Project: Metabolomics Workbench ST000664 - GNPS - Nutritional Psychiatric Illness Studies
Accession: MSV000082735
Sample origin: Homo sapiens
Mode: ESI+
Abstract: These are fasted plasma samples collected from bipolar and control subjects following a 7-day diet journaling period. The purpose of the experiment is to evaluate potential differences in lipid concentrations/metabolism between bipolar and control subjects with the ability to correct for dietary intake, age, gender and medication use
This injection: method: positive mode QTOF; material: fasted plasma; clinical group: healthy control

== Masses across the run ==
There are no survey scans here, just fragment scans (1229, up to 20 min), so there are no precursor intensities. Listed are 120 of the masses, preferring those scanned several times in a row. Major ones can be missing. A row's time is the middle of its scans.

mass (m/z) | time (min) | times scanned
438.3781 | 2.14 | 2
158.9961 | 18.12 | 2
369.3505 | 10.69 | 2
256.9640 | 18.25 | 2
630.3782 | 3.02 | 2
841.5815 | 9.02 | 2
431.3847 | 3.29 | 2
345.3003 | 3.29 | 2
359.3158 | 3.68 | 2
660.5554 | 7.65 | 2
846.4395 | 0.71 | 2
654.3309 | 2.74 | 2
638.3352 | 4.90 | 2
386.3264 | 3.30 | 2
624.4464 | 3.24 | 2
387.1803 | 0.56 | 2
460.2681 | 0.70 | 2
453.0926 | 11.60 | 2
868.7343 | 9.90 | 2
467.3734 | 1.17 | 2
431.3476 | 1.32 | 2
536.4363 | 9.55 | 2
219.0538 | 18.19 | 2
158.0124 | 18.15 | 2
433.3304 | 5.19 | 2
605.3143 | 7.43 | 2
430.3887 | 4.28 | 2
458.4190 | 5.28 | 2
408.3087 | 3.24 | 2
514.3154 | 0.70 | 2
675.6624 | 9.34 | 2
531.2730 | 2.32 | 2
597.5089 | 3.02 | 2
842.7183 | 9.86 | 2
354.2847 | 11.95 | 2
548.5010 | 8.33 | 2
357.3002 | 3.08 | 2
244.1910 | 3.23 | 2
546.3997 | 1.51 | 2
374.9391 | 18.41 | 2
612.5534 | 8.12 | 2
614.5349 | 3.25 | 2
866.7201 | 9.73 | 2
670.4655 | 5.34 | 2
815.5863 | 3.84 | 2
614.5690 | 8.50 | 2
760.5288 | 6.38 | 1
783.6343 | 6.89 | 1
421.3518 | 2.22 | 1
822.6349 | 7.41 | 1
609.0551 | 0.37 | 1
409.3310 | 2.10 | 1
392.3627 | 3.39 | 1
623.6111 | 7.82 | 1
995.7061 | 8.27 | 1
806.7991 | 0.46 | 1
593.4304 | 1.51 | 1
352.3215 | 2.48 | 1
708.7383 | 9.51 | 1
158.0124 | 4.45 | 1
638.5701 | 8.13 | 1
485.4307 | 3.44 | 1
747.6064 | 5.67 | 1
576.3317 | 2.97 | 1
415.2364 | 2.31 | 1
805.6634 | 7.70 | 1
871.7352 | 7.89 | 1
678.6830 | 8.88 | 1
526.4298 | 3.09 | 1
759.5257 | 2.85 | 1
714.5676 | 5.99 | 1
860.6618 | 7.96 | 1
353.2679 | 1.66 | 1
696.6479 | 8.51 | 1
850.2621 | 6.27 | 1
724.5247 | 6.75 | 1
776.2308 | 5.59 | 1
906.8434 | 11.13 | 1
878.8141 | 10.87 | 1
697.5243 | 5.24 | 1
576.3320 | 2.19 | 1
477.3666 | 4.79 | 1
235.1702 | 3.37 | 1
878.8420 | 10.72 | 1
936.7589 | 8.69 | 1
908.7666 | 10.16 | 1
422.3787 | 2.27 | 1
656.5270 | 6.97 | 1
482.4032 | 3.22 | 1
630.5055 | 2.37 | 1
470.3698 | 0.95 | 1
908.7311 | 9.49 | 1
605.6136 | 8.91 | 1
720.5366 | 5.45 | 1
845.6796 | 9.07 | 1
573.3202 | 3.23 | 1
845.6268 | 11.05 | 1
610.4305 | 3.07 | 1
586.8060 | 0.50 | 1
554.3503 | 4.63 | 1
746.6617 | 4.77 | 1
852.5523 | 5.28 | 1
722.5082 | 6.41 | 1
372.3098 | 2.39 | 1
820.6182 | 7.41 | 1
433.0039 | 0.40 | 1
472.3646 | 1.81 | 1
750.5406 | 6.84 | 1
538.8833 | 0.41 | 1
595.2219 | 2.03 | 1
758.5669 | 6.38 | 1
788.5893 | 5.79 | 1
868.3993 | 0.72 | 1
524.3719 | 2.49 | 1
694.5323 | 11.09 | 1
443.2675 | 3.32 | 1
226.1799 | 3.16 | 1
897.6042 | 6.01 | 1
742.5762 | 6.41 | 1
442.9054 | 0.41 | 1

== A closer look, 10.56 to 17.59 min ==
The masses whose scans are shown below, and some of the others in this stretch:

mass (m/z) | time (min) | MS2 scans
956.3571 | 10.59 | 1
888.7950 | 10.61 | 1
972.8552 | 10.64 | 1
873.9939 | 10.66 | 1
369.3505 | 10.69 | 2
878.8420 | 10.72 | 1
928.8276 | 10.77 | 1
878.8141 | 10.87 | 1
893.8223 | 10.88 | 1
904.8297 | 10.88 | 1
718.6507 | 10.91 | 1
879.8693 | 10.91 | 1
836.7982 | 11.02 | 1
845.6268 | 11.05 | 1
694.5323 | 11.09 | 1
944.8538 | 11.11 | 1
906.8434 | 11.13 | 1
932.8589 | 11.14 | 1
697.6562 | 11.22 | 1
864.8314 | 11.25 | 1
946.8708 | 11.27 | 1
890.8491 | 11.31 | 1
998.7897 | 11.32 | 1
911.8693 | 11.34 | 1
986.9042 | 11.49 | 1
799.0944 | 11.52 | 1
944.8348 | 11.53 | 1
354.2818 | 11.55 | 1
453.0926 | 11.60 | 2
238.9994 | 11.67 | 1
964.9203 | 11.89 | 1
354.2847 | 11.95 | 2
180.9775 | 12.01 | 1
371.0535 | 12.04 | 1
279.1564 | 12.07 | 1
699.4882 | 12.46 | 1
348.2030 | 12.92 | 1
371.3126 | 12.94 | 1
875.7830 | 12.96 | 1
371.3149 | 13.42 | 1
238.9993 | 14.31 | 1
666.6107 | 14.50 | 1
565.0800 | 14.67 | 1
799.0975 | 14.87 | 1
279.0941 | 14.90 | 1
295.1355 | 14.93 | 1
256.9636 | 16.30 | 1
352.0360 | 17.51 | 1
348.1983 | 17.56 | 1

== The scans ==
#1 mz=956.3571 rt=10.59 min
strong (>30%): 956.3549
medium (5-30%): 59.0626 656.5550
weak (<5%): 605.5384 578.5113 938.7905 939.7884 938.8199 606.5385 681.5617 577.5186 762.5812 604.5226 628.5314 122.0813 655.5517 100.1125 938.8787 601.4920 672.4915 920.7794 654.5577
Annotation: Small ions: 122.0813 C4H12NO3+, 100.1125 C6H14N+.

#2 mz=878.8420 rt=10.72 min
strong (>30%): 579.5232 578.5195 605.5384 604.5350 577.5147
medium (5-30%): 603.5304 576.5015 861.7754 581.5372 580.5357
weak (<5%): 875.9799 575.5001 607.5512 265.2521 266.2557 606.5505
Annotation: Best ion formula, uncertain: C56H112NO5+.

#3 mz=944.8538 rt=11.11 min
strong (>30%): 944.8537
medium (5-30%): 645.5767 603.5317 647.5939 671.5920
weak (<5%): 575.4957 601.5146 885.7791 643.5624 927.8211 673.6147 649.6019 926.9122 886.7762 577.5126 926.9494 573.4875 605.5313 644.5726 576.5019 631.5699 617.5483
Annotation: Best ion formula, uncertain: C60H112NO6+. The selected precursor is its M+2 isotope peak.

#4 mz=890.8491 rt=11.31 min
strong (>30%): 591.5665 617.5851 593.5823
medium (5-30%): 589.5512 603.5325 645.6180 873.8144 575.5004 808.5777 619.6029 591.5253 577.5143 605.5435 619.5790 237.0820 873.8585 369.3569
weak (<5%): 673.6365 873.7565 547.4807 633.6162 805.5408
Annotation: Best ion formula, uncertain: C57H112NO5+. This ion alone may not settle the call.

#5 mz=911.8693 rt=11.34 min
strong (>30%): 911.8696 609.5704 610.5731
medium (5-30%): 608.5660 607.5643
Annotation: Best ion formula, uncertain: C56H115N2O6+. This ion alone may not settle the call.

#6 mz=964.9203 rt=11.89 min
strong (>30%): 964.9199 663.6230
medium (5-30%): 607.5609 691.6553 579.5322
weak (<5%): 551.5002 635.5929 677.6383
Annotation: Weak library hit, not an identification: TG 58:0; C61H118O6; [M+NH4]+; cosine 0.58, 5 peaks.

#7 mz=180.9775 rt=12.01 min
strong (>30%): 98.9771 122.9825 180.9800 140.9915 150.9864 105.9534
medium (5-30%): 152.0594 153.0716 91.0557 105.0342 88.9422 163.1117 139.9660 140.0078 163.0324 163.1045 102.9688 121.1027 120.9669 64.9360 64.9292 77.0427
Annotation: Reads as inorganic or metal-containing ion.

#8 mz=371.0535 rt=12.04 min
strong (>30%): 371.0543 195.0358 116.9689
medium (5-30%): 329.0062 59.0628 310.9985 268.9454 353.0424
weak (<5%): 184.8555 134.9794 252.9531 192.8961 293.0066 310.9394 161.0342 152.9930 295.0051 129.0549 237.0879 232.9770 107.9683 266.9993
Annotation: Reads as metal adduct ion.

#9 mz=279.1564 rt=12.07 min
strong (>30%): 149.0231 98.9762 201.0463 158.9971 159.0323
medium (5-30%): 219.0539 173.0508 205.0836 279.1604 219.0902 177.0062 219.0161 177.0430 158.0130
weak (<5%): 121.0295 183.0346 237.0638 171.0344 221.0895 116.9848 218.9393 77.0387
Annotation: Probably not a sample metabolite as such: calcium adduct ion, CaC10H27N2O4+.

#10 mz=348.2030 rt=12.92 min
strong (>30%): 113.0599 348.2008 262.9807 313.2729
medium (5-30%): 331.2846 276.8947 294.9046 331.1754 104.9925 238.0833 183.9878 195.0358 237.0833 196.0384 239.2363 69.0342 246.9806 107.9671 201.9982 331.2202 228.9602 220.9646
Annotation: [M+NH4]+ of C16H26O7; best candidate, uncertain: Tetraethylene glycol dimethacrylate, C=C(C)C(=O)OCCOCCOCCOCCOC(=O)C(=C)C.

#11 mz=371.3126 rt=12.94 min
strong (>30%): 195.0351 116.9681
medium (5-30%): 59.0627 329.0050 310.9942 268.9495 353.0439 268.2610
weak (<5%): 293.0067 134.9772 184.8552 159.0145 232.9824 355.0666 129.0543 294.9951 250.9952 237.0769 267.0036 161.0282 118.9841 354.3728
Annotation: Best ion formula, uncertain: C22H43O4+. The call may need more than this one scan. Some main peaks are unassigned, so the spectrum may be mixed.

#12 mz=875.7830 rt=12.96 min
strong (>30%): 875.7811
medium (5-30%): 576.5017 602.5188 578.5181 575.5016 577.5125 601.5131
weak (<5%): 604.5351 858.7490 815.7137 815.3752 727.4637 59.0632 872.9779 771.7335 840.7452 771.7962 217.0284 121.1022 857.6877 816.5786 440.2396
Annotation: Best ion formula, uncertain: C55H104NO6+. The selected precursor is its M+1 isotope peak.

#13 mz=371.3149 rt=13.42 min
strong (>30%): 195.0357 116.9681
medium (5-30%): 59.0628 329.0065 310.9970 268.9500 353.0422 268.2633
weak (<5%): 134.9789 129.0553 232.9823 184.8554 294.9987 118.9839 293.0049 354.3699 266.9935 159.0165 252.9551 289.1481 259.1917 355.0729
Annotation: Best ion formula, uncertain: C22H43O4+. The call may need more than this one scan. Some main peaks are unassigned, so the spectrum may be mixed.

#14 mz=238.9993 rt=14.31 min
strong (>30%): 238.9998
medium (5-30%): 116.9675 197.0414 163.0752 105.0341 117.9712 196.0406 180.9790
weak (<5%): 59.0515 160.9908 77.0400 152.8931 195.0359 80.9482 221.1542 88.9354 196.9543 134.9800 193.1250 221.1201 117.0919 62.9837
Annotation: Unknown.

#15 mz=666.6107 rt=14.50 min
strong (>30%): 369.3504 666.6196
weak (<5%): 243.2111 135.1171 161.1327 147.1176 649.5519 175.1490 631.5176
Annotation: Tentative formulas, best first: C45H80NO2+ 0.48.

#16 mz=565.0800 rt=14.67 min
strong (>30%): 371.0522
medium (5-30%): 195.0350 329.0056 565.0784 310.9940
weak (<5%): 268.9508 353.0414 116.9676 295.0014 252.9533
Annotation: Tentative formulas, best first: C16H27N2O16P2+ 0.29; C27H22N2O8PS+ 0.13.

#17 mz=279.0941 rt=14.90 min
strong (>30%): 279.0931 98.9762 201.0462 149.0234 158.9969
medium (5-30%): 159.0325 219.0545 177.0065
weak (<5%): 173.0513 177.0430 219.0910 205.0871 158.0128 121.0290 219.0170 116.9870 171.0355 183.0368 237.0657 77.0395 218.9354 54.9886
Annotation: Ion formula C18H16OP+; adduct and structure open. Some main peaks are unassigned, so the spectrum may be mixed.

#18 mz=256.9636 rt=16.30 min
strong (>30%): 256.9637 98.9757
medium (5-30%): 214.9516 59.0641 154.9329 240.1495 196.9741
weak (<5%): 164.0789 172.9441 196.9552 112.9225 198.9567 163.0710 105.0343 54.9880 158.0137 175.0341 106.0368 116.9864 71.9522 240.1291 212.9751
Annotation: Reads as inorganic or metal-containing ion.

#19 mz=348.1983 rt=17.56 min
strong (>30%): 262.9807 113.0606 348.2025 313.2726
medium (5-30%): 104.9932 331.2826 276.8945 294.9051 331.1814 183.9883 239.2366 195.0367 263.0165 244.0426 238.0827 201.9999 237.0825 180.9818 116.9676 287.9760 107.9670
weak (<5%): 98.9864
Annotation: Best ion formula, uncertain: C16H30NO7+. Some main peaks are unassigned, so the spectrum may be mixed.

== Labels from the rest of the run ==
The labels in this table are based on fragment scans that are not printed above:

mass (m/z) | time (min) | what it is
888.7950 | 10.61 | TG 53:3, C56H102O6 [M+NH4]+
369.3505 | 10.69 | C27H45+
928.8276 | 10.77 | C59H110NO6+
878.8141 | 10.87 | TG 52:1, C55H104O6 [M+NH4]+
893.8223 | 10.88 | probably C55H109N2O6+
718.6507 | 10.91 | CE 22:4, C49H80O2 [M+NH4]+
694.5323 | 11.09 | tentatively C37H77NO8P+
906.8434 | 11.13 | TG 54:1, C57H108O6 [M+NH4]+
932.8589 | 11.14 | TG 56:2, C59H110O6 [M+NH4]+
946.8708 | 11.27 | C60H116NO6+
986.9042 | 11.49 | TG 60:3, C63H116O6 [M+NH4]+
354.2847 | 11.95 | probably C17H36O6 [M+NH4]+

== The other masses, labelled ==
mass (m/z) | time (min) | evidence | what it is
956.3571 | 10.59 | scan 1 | unknown
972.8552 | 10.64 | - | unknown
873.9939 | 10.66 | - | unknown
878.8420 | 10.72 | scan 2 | tentatively C56H112NO5+
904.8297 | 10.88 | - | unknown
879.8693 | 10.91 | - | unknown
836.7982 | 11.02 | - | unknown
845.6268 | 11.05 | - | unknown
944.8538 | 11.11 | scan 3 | perhaps an isotope peak of C60H112NO6+
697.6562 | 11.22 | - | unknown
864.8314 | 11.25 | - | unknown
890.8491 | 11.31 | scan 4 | tentatively C57H112NO5+
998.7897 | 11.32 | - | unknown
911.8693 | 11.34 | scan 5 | tentatively C56H115N2O6+
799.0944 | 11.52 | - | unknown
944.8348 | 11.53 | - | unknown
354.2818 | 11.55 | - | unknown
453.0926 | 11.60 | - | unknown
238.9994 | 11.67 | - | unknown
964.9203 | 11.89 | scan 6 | unknown
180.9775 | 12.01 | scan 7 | probably an inorganic or metal-containing ion
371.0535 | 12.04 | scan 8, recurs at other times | probably a metal adduct ion (perhaps background, or a peak's tail)
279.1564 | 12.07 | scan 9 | probably a calcium adduct ion
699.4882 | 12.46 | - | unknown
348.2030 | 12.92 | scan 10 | tentatively Tetraethylene glycol dimethacrylate, C16H26O7 [M+NH4]+, usually a lab contaminant
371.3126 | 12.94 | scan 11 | tentatively C22H43O4+ (the spectrum may be mixed)
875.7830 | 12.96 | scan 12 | perhaps an isotope peak of C55H104NO6+
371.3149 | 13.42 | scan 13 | tentatively C22H43O4+ (the spectrum may be mixed)
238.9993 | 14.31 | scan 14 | unknown
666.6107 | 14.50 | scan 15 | unknown
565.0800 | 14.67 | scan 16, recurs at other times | unknown (perhaps background, or a peak's tail)
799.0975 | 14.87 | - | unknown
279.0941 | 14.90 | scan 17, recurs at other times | probably C18H16OP+ (the spectrum may be mixed) (perhaps background, or a peak's tail)
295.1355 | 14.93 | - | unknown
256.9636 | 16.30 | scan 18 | probably an inorganic or metal-containing ion
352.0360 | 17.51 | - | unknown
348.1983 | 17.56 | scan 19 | tentatively C16H30NO7+ (the spectrum may be mixed)